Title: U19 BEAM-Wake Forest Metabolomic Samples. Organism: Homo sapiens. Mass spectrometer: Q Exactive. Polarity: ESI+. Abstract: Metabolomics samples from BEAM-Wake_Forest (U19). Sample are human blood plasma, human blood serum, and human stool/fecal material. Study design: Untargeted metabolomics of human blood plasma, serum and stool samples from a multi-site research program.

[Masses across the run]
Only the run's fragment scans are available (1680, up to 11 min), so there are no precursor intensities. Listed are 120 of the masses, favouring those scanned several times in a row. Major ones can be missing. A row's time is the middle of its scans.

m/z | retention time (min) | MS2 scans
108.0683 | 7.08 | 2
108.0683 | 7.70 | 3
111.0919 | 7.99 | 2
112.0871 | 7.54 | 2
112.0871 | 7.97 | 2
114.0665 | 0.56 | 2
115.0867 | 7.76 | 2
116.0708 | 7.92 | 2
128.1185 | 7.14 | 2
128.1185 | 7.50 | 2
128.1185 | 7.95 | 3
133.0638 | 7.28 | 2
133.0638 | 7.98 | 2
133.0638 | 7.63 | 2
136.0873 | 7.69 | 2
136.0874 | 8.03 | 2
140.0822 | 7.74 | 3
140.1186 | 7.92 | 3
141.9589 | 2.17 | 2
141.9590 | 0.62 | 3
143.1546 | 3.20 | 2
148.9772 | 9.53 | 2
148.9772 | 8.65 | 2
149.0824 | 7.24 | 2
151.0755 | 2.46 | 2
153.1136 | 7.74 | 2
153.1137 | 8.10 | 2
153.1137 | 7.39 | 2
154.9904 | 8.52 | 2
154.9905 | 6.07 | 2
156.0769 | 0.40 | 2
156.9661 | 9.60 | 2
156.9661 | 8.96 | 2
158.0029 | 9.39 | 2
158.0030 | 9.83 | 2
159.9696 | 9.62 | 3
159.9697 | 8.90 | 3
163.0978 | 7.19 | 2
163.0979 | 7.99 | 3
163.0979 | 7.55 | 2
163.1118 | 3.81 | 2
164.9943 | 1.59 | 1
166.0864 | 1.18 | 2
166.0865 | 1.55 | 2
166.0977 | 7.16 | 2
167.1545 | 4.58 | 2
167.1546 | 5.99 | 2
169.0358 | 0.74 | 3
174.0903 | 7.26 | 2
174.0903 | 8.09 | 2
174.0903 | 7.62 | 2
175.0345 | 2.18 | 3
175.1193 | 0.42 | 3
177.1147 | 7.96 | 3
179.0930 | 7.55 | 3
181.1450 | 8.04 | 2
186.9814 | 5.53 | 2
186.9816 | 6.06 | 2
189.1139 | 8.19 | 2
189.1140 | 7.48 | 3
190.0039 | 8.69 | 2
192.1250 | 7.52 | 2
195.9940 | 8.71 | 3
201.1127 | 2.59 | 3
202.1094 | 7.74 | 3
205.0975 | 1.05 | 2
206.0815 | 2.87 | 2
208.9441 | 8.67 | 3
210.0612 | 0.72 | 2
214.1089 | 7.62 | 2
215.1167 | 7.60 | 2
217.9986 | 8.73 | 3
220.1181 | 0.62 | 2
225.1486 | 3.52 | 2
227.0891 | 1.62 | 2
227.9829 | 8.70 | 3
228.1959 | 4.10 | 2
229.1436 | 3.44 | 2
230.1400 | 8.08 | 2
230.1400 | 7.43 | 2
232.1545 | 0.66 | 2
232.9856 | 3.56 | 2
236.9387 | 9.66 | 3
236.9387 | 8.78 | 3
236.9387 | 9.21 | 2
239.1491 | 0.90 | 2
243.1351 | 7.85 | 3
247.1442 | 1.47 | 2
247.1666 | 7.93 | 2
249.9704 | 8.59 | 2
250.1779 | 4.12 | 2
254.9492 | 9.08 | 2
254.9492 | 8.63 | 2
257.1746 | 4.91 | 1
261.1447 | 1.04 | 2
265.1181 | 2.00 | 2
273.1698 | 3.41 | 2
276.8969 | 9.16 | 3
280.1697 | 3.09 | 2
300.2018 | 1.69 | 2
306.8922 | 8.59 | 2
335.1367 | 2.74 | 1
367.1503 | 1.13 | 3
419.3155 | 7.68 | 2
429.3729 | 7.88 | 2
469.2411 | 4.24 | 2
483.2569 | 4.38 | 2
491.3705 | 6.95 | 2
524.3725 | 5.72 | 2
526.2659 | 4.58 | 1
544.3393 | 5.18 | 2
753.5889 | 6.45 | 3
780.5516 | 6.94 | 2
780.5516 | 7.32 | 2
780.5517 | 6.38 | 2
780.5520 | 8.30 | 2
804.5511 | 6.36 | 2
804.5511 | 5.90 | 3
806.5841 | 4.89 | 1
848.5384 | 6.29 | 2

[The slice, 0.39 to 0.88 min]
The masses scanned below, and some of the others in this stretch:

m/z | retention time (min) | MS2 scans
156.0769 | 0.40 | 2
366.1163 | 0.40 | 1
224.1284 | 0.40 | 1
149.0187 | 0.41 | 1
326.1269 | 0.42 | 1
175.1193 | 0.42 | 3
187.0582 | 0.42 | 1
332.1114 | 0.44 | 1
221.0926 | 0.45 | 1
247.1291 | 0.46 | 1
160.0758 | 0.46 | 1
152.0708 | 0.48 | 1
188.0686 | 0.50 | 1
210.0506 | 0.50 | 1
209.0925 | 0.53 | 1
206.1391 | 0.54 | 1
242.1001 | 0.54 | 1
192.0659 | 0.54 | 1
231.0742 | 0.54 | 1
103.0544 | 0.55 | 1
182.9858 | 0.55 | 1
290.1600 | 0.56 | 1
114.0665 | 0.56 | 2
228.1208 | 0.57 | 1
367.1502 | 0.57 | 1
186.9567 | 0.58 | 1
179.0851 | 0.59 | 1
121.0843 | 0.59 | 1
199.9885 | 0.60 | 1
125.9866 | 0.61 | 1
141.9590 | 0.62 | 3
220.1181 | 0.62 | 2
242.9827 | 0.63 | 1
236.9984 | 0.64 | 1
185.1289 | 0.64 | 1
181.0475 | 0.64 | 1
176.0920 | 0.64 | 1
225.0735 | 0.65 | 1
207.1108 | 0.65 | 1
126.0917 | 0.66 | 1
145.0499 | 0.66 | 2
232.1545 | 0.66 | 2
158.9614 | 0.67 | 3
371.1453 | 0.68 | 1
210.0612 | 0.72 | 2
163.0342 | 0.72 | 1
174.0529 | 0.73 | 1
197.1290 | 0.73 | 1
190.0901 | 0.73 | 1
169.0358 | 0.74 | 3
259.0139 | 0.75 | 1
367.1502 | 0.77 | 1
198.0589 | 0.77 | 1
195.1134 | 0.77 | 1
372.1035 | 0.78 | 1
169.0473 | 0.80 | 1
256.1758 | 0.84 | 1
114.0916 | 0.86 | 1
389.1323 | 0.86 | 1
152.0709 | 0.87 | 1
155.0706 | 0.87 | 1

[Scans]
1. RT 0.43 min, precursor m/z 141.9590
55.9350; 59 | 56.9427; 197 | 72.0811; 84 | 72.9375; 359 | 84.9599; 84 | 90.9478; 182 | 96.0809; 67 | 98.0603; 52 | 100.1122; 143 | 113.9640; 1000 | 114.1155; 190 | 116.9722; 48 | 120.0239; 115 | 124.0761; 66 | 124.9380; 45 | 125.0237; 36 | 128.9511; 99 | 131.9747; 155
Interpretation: Likely inorganic or metal-containing ion. (p = 0.80)

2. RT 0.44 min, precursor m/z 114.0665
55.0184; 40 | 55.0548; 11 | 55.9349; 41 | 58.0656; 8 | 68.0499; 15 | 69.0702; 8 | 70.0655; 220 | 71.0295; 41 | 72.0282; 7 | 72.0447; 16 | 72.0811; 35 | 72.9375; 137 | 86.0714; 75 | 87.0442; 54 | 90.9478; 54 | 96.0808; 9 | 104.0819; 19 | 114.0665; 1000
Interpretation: Ion formula C4H8N3O+; adduct and structure open.

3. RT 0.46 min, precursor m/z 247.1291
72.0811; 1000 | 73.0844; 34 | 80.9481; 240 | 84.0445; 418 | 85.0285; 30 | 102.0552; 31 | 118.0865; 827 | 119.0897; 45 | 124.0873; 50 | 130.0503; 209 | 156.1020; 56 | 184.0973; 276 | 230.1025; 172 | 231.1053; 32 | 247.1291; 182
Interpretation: Tentatively gamma-glutamylvaline, CC(C)C(NC(=O)CCC(N)C(=O)O)C(=O)O (C10H18N2O5, [M+H]+). (p = 0.70). Class: Carboxylic acids and derivatives.
Peak assignments:
- 247.1291: precursor
- 230.1025: C10H16NO5+
- 184.0973: C9H14NO3+
- 156.1020: C8H14NO2+
- 130.0503: C5H8NO3+
- 118.0865: C5H12NO2+
- 84.0445: C4H6NO+
- 72.0811: C4H10N+
Chance of each structure for C10H18N2O5 [M+H]+:
- gamma-glutamylvaline, CC(C)C(NC(=O)CCC(N)C(=O)O)C(=O)O: 70%
- 2-amino-5-[[(1S)-1-carboxybutyl]amino]-5-oxopentanoic acid, CCCC(NC(=O)CCC(N)C(=O)O)C(=O)O: 4%
- none of these: 26%

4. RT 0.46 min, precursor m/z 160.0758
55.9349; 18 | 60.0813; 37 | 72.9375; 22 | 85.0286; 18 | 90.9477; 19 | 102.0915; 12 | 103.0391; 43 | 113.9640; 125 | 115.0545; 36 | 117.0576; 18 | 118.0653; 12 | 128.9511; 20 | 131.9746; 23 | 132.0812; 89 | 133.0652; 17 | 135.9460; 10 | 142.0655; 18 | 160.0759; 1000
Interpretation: Ion formula C10H10NO+; adduct and structure open.

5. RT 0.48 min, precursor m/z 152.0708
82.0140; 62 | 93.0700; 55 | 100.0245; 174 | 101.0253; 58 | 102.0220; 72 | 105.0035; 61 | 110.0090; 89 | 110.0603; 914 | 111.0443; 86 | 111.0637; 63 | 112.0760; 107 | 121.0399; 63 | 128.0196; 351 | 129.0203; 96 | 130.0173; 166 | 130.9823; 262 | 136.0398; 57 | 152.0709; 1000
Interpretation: Ion formula C8H10NO2+; adduct and structure open. Possibly formed in the source.

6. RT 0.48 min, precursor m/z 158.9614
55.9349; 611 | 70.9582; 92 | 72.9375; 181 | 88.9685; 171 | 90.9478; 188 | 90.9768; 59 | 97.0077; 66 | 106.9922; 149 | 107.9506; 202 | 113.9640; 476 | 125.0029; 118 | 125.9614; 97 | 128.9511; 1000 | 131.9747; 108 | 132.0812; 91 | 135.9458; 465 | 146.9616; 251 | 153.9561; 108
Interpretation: Likely salt cluster ion. (p = 0.80)

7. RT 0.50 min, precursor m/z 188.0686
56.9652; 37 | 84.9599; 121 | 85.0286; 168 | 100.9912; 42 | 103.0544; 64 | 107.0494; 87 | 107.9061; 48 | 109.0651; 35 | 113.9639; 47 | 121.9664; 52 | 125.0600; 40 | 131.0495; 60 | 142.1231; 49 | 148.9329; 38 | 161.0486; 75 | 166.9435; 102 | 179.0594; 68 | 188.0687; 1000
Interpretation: Ion formula C9H11NNaO2+; adduct and structure open. This ion alone may not settle the call.

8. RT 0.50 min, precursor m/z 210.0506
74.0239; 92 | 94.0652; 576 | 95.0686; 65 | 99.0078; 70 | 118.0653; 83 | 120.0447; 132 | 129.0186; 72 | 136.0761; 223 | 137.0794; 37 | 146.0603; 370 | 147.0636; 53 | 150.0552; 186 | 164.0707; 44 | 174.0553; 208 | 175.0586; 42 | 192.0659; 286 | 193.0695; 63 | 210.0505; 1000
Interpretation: Fragments with one fitting formula: 129.0186 C5H5O4+, 99.0078 C4H3O3+, 74.0239 C2H4NO2+.

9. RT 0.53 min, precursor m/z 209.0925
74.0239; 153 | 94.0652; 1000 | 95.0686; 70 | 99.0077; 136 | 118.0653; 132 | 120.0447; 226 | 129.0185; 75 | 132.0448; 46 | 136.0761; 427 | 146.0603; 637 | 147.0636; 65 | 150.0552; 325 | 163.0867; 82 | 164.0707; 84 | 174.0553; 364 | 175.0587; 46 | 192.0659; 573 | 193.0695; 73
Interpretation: Neutral formula C10H12N2O3 ([M+H]+); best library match Kynurenine, SMILES c1(C(=O)CC(N)C(=O)O)ccccc1N.
Peak assignments:
- 192.0659: C10H10NO3+
- 174.0553: C10H8NO2+
- 164.0707: C9H10NO2+
- 163.0867: C9H11N2O+
- 150.0552: C8H8NO2+
- 146.0603: C9H8NO+
- 136.0761: C8H10NO+ (*CC(=O)c1ccccc1N)
- 132.0448: C8H6NO+
- 120.0447: C7H6NO+ (*C(=O)c1ccccc1N)
- 118.0653: C8H8N+
- 99.0077: C4H3O3+
- 94.0652: C6H8N+ (*c1ccccc1N)
- 74.0239: C2H4NO2+

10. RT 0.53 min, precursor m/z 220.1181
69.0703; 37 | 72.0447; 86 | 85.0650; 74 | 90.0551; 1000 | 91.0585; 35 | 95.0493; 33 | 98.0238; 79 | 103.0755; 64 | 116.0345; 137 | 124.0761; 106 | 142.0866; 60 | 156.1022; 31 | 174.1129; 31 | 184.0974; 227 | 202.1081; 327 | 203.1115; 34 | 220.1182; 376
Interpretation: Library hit: pantothenic acid; C9H17NO5; [M+H]+; CC(C)(CO)C(O)C(=O)NCCC(=O)O.
Peak assignments:
- 220.1182: precursor
- 202.1081: C9H16NO4+
- 184.0974: C9H14NO3+
- 174.1129: C8H16NO3+
- 156.1022: C8H14NO2+
- 142.0866: C7H12NO2+
- 124.0761: C7H10NO+
- 116.0345: C4H6NO3+ (*C(=O)NCCC(=O)O)
- 103.0755: C5H11O2+ (*C(O)C(C)(C)CO)
- 98.0238: C4H4NO2+
- 95.0493: C6H7O+
- 90.0551: C3H8NO2+
- 85.0650: C5H9O+
- 72.0447: C3H6NO+
- 69.0703: C5H9+

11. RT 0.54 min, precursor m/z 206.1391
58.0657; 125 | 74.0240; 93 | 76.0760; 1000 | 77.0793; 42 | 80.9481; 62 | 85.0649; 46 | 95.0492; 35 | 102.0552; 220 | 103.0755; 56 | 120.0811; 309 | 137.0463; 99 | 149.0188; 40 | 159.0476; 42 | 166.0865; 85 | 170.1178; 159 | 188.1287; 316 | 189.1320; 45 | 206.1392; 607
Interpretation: Likely Dexpanthenol, CC(C)(CO)C(O)C(=O)NCCCO (C9H19NO4, [M+H]+). (p = 0.84).
Peak assignments:
- 206.1392: precursor
- 188.1287: C9H18NO3+
- 170.1178: C9H16NO2+
- 120.0811: C8H10N+
- 103.0755: C5H11O2+ (*C(O)C(C)(C)CO)
- 102.0552: C4H8NO2+ (*C(=O)NCCCO)
- 85.0649: C5H9O+
- 76.0760: C3H10NO+
- 74.0240: C2H4NO2+
- 58.0657: C3H8N+
Chance of each structure for C9H19NO4 [M+H]+:
- Dexpanthenol, CC(C)(CO)C(O)C(=O)NCCCO: 84%
- none of these: 16%

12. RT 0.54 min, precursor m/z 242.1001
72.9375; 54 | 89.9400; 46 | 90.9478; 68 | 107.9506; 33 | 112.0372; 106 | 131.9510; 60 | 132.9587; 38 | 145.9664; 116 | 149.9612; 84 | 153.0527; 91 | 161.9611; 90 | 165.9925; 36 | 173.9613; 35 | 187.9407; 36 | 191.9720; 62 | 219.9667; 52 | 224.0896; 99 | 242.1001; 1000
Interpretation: Appears at about the same time as scan 10, and the two masses fit one molecule, C9H17NO5, as [M+H]+ there and [M+Na]+ here. So this ion is probably C9H17NNaO5+.

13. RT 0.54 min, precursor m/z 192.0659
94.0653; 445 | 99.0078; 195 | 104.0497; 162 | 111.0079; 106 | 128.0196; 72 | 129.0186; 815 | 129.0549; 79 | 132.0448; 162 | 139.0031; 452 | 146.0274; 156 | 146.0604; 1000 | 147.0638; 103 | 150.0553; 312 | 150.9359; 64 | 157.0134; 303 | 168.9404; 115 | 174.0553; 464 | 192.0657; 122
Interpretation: Comes out with scan 9, and the two masses fit one molecule, C10H12N2O3, as [M+H]+ there and [M+H-NH3]+ here. So this ion is probably C10H10NO3+.
Peak assignments:
- 192.0657: precursor
- 174.0553: C10H8NO2+
- 150.0553: C8H8NO2+
- 146.0604: C9H8NO+
- 132.0448: C8H6NO+
- 111.0079: C5H3O3+
- 104.0497: C7H6N+
- 99.0078: C4H3O3+
- 94.0653: C6H8N+

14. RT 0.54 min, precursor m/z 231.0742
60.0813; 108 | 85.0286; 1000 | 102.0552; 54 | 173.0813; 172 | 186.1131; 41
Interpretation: Elutes with scan 9, and the two masses fit one molecule, C10H12N2O3, as [M+H]+ there and [M+Na]+ here. Likely Kynurenine, Nc1ccccc1C(=O)CC(N)C(=O)O (C10H12N2O3, [M+Na]+). (p = 0.84).
Peak assignments:
- 173.0813: C9H12NNaO+•
- 102.0552: C4H8NO2+
- 85.0286: C4H5O2+
Chance of each structure for C10H12N2O3 [M+Na]+:
- Kynurenine, Nc1ccccc1C(=O)CC(N)C(=O)O: 84%
- none of these: 16%

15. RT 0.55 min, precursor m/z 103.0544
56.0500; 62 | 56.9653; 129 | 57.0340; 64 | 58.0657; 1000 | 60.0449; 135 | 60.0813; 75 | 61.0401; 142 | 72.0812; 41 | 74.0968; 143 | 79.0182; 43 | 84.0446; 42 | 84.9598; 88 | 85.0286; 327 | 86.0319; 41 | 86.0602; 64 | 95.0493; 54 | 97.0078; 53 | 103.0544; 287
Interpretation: Tentative composition C8H7+. This ion alone may not settle the call. Much of the strong signal is not assigned to this ion.

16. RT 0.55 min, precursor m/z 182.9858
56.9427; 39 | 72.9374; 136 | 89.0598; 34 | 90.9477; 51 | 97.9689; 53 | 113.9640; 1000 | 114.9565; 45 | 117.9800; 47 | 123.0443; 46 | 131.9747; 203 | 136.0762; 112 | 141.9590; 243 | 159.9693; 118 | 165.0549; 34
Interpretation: Likely inorganic or metal-containing ion. (p = 0.80)

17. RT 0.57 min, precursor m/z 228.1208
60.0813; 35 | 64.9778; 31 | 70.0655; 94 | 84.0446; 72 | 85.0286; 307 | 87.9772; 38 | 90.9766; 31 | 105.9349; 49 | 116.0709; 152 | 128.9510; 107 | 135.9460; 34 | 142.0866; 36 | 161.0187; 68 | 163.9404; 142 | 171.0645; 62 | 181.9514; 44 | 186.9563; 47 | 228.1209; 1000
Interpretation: Elutes with scan 11, and together they fit one molecule, C9H19NO4, as [M+H]+ there and [M+Na]+ here. So this ion is probably C9H19NNaO4+.
Peak assignments:
- 228.1209: precursor
- 142.0866: C7H12NO2+
- 116.0709: C5H10NO2+
- 85.0286: C4H5O2+
- 84.0446: C4H6NO+
- 70.0655: C4H8N+
- 60.0813: C3H10N+

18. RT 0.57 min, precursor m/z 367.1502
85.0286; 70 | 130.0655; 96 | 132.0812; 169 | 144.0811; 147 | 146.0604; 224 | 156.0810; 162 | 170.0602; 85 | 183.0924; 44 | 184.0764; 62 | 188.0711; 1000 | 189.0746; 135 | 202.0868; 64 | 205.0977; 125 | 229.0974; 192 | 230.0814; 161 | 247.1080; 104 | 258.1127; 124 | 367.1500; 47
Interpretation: Tentatively Tryptophan 2-C-mannoside, NC(Cc1c(C2OC(CO)C(O)C(O)C2O)[nH]c2ccccc12)C(=O)O (C17H22N2O7, [M+H]+). (p = 0.52).
Peak assignments:
- 367.1500: precursor
- 258.1127: C15H16NO3+
- 247.1080: C13H15N2O3+
- 230.0814: C13H12NO3+
- 229.0974: C13H13N2O2+
- 205.0977: C11H13N2O2+
- 202.0868: C12H12NO2+
- 188.0711: C11H10NO2+
- 184.0764: C12H10NO+
- 183.0924: C12H11N2+
- 170.0602: C11H8NO+
- 156.0810: C11H10N+
- 146.0604: C9H8NO+
- 144.0811: C10H10N+
- 132.0812: C9H10N+
- 130.0655: C9H8N+
- 85.0286: C4H5O2+
Chance of each structure for C17H22N2O7 [M+H]+:
- Tryptophan 2-C-mannoside, NC(Cc1c(C2OC(CO)C(O)C(O)C2O)[nH]c2ccccc12)C(=O)O: 52%
- 1-beta-D-Glucopyranosyl-L-tryptophan, NC(Cc1cn(C2OC(CO)C(O)C(O)C2O)c2ccccc12)C(=O)O: 17%
- none of these: 31%

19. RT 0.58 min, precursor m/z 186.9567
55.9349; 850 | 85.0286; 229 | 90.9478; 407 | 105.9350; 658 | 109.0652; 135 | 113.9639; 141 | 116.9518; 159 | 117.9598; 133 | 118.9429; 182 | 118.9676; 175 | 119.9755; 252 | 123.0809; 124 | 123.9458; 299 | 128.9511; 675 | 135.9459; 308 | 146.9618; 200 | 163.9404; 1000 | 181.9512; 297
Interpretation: Likely inorganic or metal-containing ion. (p = 0.80)

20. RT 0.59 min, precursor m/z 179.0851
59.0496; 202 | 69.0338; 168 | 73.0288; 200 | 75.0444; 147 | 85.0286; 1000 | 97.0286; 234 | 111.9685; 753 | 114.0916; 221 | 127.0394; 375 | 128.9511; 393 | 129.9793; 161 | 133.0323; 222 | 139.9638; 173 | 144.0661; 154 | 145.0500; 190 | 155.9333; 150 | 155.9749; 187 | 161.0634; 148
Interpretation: Fragments with one fitting formula: 114.0916 C6H12NO+, 75.0444 C3H7O2+, 73.0288 C3H5O2+, 59.0496 C3H7O+.

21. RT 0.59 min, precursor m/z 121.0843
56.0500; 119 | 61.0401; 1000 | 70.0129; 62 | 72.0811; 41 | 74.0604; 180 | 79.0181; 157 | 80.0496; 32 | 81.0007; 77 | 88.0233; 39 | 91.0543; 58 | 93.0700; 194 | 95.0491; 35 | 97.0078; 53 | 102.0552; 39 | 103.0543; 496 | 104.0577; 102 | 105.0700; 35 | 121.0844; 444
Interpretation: Tentative composition C8H10N+. What was isolated is the M+1 isotope of that ion.

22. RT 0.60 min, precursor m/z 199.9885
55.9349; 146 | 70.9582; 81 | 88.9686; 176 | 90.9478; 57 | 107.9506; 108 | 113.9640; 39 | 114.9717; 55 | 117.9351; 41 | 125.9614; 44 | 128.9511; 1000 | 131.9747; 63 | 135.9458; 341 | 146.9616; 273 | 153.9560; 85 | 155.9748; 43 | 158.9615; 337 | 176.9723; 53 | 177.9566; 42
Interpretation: Likely inorganic or metal-containing ion. (p = 0.80)

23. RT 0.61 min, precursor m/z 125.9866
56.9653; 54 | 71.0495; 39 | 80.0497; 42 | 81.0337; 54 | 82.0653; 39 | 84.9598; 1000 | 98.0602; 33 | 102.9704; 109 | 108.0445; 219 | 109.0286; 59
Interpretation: Probably not a sample metabolite as such: calcium adduct ion, CaC3H4NO2+. (p = 0.65)

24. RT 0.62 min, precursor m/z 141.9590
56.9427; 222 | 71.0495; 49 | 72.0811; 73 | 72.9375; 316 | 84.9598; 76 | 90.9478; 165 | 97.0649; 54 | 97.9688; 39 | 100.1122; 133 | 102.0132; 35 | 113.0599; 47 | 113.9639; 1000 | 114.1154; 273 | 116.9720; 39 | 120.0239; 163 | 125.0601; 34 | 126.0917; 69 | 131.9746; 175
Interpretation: Likely inorganic or metal-containing ion. (p = 0.80)

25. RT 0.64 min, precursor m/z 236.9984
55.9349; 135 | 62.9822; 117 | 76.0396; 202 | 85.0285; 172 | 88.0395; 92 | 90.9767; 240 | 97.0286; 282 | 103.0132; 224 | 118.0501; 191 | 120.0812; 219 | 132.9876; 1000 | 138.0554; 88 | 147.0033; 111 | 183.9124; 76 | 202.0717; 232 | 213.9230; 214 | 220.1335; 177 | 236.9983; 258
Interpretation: Unknown.

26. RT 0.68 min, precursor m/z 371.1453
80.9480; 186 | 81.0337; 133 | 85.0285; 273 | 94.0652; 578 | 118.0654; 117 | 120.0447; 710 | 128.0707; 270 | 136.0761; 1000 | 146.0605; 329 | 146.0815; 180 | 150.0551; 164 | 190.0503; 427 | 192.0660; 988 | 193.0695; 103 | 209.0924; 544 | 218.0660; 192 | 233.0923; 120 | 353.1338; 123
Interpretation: Likely formula C16H22N2O8 ([M+H]+, ion C16H23N2O8+). (p = 0.98).
Peak assignments:
- 233.0923: C12H13N2O3+
- 218.0660: C8H12NO6+
- 209.0924: C10H13N2O3+
- 192.0660: C10H10NO3+
- 190.0503: C10H8NO3+
- 150.0551: C8H8NO2+
- 146.0815: C6H12NO3+
- 146.0605: C9H8NO+
- 136.0761: C8H10NO+
- 128.0707: C6H10NO2+
- 120.0447: C7H6NO+
- 118.0654: C8H8N+
- 94.0652: C6H8N+
- 85.0285: C4H5O2+
- 81.0337: C5H5O+
Chance of each structure for C16H22N2O8 [M+H]+:
- NC(CC(=O)c1ccccc1NC1OC(CO)C(O)C(O)C1O)C(=O)O: 19%
- Nc1ccccc1C(=O)CC(NC1OC(CO)C(O)C(O)C1O)C(=O)O (in silico): 9%
- Nc1ccccc1C(=O)CC(NCC(=O)C(O)C(O)C(O)CO)C(=O)O (in silico): 3%
- none of these: 69%

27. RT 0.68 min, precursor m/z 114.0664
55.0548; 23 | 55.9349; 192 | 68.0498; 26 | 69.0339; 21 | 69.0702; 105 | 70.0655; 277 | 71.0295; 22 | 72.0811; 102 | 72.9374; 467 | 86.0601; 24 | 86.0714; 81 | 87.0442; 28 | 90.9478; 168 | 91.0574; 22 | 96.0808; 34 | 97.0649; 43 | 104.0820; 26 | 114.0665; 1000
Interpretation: Tentative composition C4H8N3O+.

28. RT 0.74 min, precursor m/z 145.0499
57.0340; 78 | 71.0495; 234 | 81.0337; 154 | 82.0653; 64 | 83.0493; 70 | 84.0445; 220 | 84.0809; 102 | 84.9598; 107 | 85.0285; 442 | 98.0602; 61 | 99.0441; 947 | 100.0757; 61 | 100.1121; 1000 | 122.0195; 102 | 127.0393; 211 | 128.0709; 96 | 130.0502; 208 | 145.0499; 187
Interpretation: Precursor loses H2O to 127.0393, CH2O2 to 99.0441, C2H4O2 to 85.0285, C2H2O3 to 71.0495. Fragments with one fitting formula: 127.0393 C6H7O3+, 99.0441 C5H7O2+, 85.0285 C4H5O2+, 84.0445 C4H6NO+, 83.0493 C5H7O+, 82.0653 C5H8N+, 81.0337 C5H5O+, 71.0495 C4H7O+, 57.0340 C3H5O+. Possible markers: 84.0445 (glutamate or glutamine fragment).

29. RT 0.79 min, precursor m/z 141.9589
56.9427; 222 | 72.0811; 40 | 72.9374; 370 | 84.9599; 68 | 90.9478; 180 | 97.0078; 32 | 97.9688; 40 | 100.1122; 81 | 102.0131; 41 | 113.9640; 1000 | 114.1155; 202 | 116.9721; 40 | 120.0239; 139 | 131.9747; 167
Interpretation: Likely inorganic or metal-containing ion. (p = 0.80)

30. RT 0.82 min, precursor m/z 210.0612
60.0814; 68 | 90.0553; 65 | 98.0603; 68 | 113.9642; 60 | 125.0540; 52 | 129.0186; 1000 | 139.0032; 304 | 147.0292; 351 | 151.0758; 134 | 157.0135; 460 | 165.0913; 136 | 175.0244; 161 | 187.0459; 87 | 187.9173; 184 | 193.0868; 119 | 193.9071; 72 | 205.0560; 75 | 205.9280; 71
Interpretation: Likely Citric acid, O=C(O)CC(O)(CC(=O)O)C(=O)O (C6H8O7, [M+NH4]+). (p = 0.88). Class: Carboxylic acids and derivatives.
Peak assignments:
- 175.0244: C6H7O6+
- 157.0135: C6H5O5+
- 147.0292: C5H7O5+
- 129.0186: C5H5O4+
Chance of each structure for C6H8O7 [M+NH4]+:
- Citric acid, O=C(O)CC(O)(CC(=O)O)C(=O)O: 88%
- none of these: 12%

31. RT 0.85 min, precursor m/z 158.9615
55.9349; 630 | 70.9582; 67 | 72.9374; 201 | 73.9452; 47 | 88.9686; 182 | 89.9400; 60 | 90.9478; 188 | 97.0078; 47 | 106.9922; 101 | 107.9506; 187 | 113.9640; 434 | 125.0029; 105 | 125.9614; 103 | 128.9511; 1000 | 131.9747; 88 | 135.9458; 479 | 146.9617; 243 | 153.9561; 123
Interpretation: Likely salt cluster ion. (p = 0.80)

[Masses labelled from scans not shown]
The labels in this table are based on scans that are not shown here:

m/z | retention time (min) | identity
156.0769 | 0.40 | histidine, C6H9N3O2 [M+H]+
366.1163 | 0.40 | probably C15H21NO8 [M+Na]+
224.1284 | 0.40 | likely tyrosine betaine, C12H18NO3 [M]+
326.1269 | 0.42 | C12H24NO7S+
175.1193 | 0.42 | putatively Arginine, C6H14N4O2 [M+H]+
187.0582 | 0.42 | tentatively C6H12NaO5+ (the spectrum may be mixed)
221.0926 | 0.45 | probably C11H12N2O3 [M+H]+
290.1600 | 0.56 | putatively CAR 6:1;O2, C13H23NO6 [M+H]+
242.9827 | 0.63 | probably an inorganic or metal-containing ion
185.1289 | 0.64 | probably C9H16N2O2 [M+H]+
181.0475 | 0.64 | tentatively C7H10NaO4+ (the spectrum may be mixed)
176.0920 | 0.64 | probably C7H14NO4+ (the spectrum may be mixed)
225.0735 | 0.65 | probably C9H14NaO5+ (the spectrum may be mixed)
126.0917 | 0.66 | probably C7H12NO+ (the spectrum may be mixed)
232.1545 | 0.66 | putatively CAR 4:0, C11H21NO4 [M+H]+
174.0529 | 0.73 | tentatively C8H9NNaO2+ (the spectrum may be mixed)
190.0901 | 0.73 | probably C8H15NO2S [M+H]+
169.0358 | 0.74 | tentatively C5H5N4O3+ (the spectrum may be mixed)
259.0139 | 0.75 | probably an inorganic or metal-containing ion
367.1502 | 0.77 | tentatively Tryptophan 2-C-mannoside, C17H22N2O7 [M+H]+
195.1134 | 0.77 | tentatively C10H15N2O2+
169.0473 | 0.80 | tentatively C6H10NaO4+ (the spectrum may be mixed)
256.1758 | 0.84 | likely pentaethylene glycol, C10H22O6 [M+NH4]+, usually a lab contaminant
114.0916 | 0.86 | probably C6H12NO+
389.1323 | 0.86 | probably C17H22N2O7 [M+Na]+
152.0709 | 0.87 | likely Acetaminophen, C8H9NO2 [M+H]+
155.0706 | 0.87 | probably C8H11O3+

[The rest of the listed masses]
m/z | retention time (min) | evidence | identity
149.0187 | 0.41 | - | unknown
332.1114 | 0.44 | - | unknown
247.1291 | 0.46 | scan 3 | tentatively gamma-glutamylvaline, C10H18N2O5 [M+H]+
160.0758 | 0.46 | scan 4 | probably C10H10NO+
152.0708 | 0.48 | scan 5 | probably C8H10NO2+
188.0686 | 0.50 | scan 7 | probably C9H11NNaO2+
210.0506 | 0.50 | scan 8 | unknown
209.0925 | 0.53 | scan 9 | putatively Kynurenine, C10H12N2O3 [M+H]+
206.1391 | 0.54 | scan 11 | likely Dexpanthenol, C9H19NO4 [M+H]+
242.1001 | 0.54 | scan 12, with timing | probably [M+Na]+ of the molecule that gives 220.1181 (putatively pantothenic acid)
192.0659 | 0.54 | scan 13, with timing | probably [M+H-NH3]+ of the molecule that gives 209.0925 (putatively Kynurenine)
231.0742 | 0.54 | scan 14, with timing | probably [M+Na]+ of the molecule that gives 209.0925 (putatively Kynurenine)
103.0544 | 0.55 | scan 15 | tentatively C8H7+ (the spectrum may be mixed)
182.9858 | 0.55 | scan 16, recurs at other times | probably an inorganic or metal-containing ion (perhaps background, or a peak's tail)
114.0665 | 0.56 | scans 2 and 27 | probably C4H8N3O+
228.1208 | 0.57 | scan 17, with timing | probably [M+Na]+ of the molecule that gives 206.1391 (likely Dexpanthenol)
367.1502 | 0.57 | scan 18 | tentatively Tryptophan 2-C-mannoside, C17H22N2O7 [M+H]+
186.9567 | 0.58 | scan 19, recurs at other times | probably an inorganic or metal-containing ion (perhaps background, or a peak's tail)
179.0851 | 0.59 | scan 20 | unknown
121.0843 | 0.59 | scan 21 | perhaps an isotope peak of C8H10N+
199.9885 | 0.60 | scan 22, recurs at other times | probably an inorganic or metal-containing ion (perhaps background, or a peak's tail)
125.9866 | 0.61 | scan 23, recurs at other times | probably a calcium adduct ion (perhaps background, or a peak's tail)
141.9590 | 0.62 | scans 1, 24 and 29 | probably an inorganic or metal-containing ion
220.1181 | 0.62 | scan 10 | putatively pantothenic acid, C9H17NO5 [M+H]+
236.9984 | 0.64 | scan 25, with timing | probably [M+2Na-H]+ of the molecule that gives 210.0612 (likely Citric acid)
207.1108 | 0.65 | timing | probably [M+Na]+ of the molecule that gives 185.1289 (C9H16N2O2)
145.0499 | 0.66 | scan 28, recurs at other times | unknown (perhaps background, or a peak's tail)
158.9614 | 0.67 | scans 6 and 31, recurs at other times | probably a salt cluster ion (perhaps background, or a peak's tail)
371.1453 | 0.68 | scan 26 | probably C16H22N2O8 [M+H]+
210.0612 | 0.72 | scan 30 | likely Citric acid, C6H8O7 [M+NH4]+
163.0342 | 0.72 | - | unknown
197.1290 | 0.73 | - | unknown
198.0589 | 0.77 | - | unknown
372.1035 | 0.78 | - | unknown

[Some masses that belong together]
- At 0.53 min, 3 masses probably come from one molecule, putatively Kynurenine (C10H12N2O3): 209.0925 [M+H]+, 231.0742 [M+Na]+ and 192.0659 [M+H-NH3]+.
- At 0.54 min, 2 masses probably come from one molecule, likely Dexpanthenol (C9H19NO4): 206.1391 [M+H]+ and 228.1208 [M+Na]+.
- At 0.62 min, 2 masses probably come from one molecule, putatively pantothenic acid (C9H17NO5): 220.1181 [M+H]+ and 242.1001 [M+Na]+.
- At 0.64 min, 2 masses probably come from one molecule, C9H16N2O2: 185.1289 [M+H]+ and 207.1108 [M+Na]+.
- At 0.72 min, 2 masses probably come from one molecule, likely Citric acid (C6H8O7): 210.0612 [M+NH4]+ and 236.9984 [M+2Na-H]+.